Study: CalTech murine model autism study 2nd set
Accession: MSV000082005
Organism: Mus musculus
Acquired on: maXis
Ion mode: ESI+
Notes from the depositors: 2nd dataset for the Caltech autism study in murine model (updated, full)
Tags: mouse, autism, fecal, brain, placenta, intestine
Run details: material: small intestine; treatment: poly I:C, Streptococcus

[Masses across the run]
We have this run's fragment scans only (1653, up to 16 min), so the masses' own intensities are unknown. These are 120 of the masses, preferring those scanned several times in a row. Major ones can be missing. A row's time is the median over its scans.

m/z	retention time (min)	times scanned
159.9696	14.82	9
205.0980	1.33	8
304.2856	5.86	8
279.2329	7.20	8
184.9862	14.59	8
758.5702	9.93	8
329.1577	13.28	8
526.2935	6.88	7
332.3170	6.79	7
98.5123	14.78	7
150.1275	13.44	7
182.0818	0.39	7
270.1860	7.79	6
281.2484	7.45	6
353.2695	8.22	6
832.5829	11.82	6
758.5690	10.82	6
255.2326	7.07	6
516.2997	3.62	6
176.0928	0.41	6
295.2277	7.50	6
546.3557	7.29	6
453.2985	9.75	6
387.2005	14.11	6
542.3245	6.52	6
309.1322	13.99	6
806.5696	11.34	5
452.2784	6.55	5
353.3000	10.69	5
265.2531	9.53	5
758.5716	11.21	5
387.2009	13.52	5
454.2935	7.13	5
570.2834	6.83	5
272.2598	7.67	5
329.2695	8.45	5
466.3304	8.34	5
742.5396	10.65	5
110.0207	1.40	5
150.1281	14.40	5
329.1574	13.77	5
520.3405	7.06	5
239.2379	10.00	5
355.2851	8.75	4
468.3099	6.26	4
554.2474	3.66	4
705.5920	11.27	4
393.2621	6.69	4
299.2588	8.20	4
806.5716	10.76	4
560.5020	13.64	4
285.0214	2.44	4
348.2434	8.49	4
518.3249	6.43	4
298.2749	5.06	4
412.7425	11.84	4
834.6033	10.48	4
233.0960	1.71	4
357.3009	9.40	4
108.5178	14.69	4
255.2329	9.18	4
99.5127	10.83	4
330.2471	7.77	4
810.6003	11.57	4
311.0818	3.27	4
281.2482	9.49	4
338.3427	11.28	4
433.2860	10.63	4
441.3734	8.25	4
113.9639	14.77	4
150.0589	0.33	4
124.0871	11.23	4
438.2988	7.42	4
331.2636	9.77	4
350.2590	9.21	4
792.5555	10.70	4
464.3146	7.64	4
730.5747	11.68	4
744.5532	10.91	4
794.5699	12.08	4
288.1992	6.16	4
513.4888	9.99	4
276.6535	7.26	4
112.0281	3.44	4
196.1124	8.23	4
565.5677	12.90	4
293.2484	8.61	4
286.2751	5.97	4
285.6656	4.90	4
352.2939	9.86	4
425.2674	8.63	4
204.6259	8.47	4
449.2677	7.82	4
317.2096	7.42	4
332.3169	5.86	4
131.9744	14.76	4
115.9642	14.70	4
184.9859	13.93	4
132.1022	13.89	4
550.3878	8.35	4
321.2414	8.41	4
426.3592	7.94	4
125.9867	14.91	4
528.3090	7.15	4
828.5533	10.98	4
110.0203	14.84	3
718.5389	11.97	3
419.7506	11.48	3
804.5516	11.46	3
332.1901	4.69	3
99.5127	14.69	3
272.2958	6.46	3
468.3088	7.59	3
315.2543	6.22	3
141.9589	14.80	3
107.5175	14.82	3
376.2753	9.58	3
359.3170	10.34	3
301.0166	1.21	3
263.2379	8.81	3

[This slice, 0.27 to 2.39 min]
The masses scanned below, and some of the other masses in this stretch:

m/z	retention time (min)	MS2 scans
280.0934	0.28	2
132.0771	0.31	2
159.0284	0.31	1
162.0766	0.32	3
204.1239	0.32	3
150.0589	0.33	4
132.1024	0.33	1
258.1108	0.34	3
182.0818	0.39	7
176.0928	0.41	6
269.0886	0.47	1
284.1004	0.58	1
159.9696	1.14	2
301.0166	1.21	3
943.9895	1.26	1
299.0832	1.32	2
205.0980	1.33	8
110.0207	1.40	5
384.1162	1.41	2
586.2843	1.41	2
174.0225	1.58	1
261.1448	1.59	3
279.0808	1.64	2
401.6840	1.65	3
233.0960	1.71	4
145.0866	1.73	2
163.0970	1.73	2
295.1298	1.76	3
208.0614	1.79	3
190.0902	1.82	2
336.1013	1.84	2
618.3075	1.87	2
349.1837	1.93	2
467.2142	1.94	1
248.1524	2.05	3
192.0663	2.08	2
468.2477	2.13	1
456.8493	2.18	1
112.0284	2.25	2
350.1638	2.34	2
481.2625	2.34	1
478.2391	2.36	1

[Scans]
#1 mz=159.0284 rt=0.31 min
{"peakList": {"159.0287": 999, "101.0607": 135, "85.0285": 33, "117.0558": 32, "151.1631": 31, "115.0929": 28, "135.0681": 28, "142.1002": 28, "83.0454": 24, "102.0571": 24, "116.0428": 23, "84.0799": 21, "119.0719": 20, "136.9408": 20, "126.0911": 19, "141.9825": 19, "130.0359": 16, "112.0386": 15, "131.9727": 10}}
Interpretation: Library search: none. Formula: undetermined. Mass differences fit C2H2O3 to 85.0285. Fragments with one fitting formula: 85.0285 C4H5O2+.

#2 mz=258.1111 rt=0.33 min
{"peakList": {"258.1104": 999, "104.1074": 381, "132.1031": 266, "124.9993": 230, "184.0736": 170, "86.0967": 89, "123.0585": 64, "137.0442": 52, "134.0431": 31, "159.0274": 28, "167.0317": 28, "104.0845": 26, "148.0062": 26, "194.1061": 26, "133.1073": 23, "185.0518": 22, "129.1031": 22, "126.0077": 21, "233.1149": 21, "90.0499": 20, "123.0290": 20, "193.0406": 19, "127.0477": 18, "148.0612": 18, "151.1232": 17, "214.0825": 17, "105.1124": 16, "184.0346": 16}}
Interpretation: Composition C8H21NO6P+; not identified further.
Peak formulas, by exact mass:
- 86.0967: C5H12N+
- 104.1074: C5H14NO+
- 124.9993: C2H6O4P+
- 132.1031: C6H14NO2+
- 184.0736: C5H15NO4P+ (C3H6O2 lost)
- 258.1104: precursor

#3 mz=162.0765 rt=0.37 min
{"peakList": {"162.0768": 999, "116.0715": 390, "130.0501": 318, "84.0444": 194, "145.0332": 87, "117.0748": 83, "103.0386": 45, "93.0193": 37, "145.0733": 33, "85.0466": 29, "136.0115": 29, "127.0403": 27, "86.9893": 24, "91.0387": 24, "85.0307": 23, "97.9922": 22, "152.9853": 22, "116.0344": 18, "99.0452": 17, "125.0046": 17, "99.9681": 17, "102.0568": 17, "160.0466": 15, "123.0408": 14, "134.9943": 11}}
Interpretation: Likely formula C6H11NO4 ([M+H]+, ion C6H12NO4+).
Peak formulas, by exact mass:
- 84.0444: C4H6NO+ (C2H6O3 lost)
- 91.0387: C3H7O3+ (C3H5NO lost)
- 93.0193: C2H5O4+ (C4H7N lost)
- 99.0452: C5H7O2+ (CH5NO2 lost)
- 103.0386: C4H7O3+ (C2H5NO lost)
- 116.0344: C4H6NO3+ (C2H6O lost)
- 116.0715: C5H10NO2+ (CH2O2 lost)
- 127.0403: C6H7O3+ (H2O + NH3 lost)
- 130.0501: C5H8NO3+ (CH4O lost)
- 162.0768: precursor

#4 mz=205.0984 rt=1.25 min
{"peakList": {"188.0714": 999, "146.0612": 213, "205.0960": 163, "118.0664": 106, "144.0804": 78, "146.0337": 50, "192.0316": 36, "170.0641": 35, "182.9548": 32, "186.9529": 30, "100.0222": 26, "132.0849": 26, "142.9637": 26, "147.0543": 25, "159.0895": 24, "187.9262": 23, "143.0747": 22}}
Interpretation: C11H12N2O2, seen as [M+H]+. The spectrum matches Tryptophan, NC(Cc1c[nH]c2ccccc12)C(=O)O (MSI level 2). Alternative with the same formula: O=C(O)CNCc1c[nH]c2ccccc12.
Peak formulas, by exact mass:
- 118.0664: C8H8N+ (C3H5NO2 lost)
- 144.0804: C10H10N+ (CH3NO2 lost)
- 146.0612: C9H8NO+ (C2H5NO lost)
- 188.0714: C11H10NO2+ (NH3 lost)
- 205.0960: precursor

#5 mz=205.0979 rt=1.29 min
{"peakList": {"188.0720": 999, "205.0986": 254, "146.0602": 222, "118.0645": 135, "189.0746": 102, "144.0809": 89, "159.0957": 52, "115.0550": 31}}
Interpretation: Neutral formula C11H12N2O2 ([M+H]+); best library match Tryptophan, SMILES c1cccc2[nH]cc(CC(N)C(=O)O)c12. The isomer O=C(O)CNCc1c[nH]c2ccccc12 fits about as well.
Peak formulas, by exact mass:
- 144.0809: C10H10N+ (CH3NO2 lost)
- 146.0602: C9H8NO+ (C2H5NO lost)
- 188.0720: C11H10NO2+ (NH3 lost)
- 205.0986: precursor

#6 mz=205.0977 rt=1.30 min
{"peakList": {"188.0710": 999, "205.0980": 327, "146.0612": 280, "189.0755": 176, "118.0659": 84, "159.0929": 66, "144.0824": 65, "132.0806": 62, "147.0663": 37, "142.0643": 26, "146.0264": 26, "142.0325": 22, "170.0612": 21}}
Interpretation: Putatively Tryptophan (C11H12N2O2, [M+H]+): c12ccccc1c(CC(N)C(=O)O)c[nH]2 Alternative with the same formula: O=C(O)CNCc1c[nH]c2ccccc12.
Peak formulas, by exact mass:
- 118.0659: C8H8N+ (C3H5NO2 lost)
- 132.0806: C9H10N+ (C2H3NO2 lost)
- 146.0612: C9H8NO+ (C2H5NO lost)
- 159.0929: C10H11N2+ (CH2O2 lost)
- 170.0612: C11H8NO+ (H2O + NH3 lost)
- 188.0710: C11H10NO2+ (NH3 lost)
- 205.0980: precursor

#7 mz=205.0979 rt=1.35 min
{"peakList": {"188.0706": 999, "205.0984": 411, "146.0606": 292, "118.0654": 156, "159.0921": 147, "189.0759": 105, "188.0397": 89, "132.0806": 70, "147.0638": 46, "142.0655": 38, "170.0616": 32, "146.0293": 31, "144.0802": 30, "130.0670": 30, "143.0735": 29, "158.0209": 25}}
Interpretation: [M+H]+, C11H12N2O2, C(c1c[nH]c2ccccc12)C(N)C(=O)O, Tryptophan [level 2] The spectrum does not separate it from O=C(O)CNCc1c[nH]c2ccccc12.
Peak formulas, by exact mass:
- 118.0654: C8H8N+ (C3H5NO2 lost)
- 132.0806: C9H10N+ (C2H3NO2 lost)
- 142.0655: C10H8N+ (CH5NO2 lost)
- 146.0606: C9H8NO+ (C2H5NO lost)
- 159.0921: C10H11N2+ (CH2O2 lost)
- 188.0706: C11H10NO2+ (NH3 lost)
- 205.0984: precursor

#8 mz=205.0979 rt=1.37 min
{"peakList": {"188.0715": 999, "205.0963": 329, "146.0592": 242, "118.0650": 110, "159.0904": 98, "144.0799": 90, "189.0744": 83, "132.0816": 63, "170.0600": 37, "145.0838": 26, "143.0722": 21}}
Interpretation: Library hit: Tryptophan; C11H12N2O2; [M+H]+; NC(Cc1c[nH]c2ccccc12)C(=O)O. Ambiguous: O=C(O)CNCc1c[nH]c2ccccc12 fits too.
Peak formulas, by exact mass:
- 118.0650: C8H8N+ (C3H5NO2 lost)
- 132.0816: C9H10N+ (C2H3NO2 lost)
- 170.0600: C11H8NO+ (H2O + NH3 lost)
- 188.0715: C11H10NO2+ (NH3 lost)
- 205.0963: precursor

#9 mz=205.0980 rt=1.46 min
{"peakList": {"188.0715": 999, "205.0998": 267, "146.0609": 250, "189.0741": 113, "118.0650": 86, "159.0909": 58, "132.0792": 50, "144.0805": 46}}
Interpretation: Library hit: Tryptophan; C11H12N2O2; [M+H]+; C(c1c[nH]c2ccccc12)C(N)C(=O)O. The isomer O=C(O)CNCc1c[nH]c2ccccc12 fits about as well.
Peak formulas, by exact mass:
- 118.0650: C8H8N+ (C3H5NO2 lost)
- 144.0805: C10H10N+ (CH3NO2 lost)
- 146.0609: C9H8NO+ (C2H5NO lost)
- 188.0715: C11H10NO2+ (NH3 lost)
- 205.0998: precursor

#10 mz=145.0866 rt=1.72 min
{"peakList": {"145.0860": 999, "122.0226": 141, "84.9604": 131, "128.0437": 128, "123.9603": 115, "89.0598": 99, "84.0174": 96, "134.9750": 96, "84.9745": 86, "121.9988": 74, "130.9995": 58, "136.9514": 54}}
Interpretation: Likely formula C7H12O3 ([M+H]+, ion C7H13O3+).

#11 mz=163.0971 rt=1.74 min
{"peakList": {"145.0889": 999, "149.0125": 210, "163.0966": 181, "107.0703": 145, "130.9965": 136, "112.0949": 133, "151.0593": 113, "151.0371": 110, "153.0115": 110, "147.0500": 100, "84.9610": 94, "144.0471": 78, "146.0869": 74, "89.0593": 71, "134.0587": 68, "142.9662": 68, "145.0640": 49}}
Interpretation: Best ion formula, uncertain: C7H15O4+. This ion alone may not settle the call.

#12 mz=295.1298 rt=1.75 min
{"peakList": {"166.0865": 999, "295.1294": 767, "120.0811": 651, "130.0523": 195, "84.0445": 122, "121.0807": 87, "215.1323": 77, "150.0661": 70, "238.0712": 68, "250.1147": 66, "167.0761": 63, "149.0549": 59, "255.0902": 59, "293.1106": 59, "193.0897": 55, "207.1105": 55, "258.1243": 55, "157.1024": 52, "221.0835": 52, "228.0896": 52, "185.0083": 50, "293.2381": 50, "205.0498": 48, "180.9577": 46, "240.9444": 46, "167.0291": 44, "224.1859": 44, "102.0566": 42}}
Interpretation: Likely formula C14H18N2O5 ([M+H]+, ion C14H19N2O5+). Likely class: Carboxylic acids and derivatives.
Possible structures for C14H18N2O5 [M+H]+ (probability):
- Glutamylphenylalanine, NC(CCC(=O)NC(Cc1ccccc1)C(=O)O)C(=O)O: 0.36
- CC(=O)NC(CO)C(=O)NC(Cc1ccccc1)C(=O)O: 0.11
- 4-amino-4-[(1-carboxy-2-phenylethyl)carbamoyl]butanoic acid, NC(CCC(=O)O)C(=O)NC(Cc1ccccc1)C(=O)O: 0.06
- COC(=O)NCCC(=O)NC(Cc1ccccc1)C(=O)O: 0.03
- not listed: 0.44
Peak formulas, by exact mass:
- 84.0445: C4H6NO+
- 120.0811: C8H10N+
- 130.0523: C8H6N2+•
- 157.1024: C12H13+
- 166.0865: C9H12NO2+
- 205.0498: C11H9O4+ (C3H10N2O lost)
- 238.0712: C11H12NO5+ (C3H7N lost)
- 295.1294: precursor

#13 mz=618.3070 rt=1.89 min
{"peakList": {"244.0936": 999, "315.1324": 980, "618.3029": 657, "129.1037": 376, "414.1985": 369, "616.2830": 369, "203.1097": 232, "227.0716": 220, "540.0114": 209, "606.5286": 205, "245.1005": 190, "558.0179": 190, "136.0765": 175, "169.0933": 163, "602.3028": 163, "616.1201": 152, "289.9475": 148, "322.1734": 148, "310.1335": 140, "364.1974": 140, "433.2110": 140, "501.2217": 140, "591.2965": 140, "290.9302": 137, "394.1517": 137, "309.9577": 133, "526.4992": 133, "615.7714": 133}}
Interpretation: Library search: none. Formula: undetermined. Mass differences fit HCN to 591.2965. Fragments with one fitting formula: 136.0765 C8H10NO+. Possible markers: 136.0765 (tyrosine immonium).

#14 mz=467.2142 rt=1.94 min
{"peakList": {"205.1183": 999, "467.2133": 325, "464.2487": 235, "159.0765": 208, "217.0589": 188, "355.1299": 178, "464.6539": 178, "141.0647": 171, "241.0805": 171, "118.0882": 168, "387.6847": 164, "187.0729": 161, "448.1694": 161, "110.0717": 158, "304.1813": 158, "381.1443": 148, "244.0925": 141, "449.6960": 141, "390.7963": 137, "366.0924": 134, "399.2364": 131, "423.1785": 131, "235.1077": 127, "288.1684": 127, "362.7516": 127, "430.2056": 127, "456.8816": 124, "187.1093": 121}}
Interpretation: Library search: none. Formula: undetermined. Fragments with one fitting formula: 159.0765 C6H11N2O3+.

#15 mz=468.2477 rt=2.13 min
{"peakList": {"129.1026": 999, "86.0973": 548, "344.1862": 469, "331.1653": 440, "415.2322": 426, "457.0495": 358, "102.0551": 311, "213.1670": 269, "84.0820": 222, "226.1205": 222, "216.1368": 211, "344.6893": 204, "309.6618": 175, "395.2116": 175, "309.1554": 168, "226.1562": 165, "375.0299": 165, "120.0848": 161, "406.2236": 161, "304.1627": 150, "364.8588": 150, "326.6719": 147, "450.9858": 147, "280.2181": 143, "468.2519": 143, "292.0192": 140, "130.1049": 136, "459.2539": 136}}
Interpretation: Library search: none. Formula: undetermined. Fragments with one fitting formula: 102.0551 C4H8NO2+, 86.0973 C5H12N+. Possible markers: 86.0973 (leucine or isoleucine immonium).

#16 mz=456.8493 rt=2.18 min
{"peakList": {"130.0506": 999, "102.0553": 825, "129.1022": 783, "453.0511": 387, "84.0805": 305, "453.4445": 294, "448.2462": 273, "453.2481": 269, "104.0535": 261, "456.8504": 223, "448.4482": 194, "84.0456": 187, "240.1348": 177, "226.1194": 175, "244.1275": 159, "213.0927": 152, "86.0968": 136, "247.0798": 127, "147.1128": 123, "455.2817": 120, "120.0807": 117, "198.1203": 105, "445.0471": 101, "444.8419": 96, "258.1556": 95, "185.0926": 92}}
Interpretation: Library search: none. Formula: undetermined. Fragments with one fitting formula: 147.1128 C6H15N2O2+, 130.0506 C5H8NO3+, 120.0807 C8H10N+, 102.0553 C4H8NO2+, 86.0968 C5H12N+, 84.0805 C5H10N+, 84.0456 C4H6NO+. Possible markers: 84.0805 (lysine or pipecolate immonium), 84.0456 (glutamate or glutamine fragment).

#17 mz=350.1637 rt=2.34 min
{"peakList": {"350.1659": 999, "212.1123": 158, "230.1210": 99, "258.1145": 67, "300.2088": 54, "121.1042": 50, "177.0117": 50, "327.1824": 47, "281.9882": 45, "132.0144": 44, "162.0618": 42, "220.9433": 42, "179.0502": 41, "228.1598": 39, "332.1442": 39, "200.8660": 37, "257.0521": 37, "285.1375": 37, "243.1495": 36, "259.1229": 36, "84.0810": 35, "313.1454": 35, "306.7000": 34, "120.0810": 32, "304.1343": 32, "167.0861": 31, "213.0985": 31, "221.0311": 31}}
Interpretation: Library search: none. Formula: undetermined. Fragments with one fitting formula: 120.0810 C8H10N+, 84.0810 C5H10N+. Possible markers: 120.0810 (phenylalanine immonium), 84.0810 (lysine or pipecolate immonium).

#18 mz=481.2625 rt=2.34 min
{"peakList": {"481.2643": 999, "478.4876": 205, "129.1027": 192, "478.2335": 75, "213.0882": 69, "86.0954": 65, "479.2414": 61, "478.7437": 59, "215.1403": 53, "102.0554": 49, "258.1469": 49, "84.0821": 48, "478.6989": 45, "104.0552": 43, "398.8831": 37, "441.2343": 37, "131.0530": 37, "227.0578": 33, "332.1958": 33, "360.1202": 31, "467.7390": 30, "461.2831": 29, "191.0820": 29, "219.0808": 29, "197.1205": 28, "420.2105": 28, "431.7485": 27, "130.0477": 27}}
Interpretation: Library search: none. Formula: undetermined. Fragments with one fitting formula: 129.1027 C6H13N2O+, 102.0554 C4H8NO2+.

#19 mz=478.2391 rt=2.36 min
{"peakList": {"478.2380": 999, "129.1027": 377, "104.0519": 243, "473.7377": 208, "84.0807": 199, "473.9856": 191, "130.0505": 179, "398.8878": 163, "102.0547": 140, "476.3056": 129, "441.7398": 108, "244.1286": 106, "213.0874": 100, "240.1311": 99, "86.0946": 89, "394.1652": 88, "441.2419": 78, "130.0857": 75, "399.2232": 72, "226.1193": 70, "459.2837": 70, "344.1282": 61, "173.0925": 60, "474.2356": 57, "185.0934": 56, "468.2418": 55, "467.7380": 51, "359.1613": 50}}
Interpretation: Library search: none. Formula: undetermined. Fragments with one fitting formula: 173.0925 C7H13N2O3+, 130.0505 C5H8NO3+, 102.0547 C4H8NO2+, 84.0807 C5H10N+. Possible markers: 84.0807 (lysine or pipecolate immonium).

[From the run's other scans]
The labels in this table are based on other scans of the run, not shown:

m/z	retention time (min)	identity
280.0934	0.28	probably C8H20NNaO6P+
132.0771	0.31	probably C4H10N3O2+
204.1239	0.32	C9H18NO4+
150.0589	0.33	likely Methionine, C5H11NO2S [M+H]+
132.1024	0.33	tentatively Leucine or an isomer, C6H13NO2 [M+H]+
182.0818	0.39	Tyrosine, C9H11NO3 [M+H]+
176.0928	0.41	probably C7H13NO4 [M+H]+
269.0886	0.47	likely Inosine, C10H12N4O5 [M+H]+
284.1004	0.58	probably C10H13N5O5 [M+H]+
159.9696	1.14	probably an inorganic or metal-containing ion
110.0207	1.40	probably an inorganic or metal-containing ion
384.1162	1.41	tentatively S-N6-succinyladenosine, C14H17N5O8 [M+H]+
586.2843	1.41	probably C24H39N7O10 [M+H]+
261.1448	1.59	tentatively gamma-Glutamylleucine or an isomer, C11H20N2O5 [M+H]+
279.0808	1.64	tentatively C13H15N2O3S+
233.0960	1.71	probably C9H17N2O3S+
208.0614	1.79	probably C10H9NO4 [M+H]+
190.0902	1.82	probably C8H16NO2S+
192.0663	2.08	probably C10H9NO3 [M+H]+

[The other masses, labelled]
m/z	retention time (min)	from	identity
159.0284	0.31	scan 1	not assigned
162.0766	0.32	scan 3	probably C6H11NO4 [M+H]+
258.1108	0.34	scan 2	C8H21NO6P+
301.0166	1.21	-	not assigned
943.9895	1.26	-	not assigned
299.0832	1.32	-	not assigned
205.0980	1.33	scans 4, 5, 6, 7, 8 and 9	putatively Tryptophan or an isomer, C11H12N2O2 [M+H]+
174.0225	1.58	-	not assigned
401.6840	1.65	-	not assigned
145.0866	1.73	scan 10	probably C7H12O3 [M+H]+
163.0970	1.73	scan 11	tentatively C7H15O4+
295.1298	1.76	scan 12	probably C14H18N2O5 [M+H]+
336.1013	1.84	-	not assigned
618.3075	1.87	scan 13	not assigned
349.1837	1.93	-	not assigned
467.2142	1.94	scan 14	not assigned
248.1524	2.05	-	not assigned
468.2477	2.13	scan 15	not assigned
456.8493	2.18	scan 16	not assigned
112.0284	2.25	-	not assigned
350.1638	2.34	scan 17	not assigned
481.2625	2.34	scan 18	not assigned
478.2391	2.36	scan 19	not assigned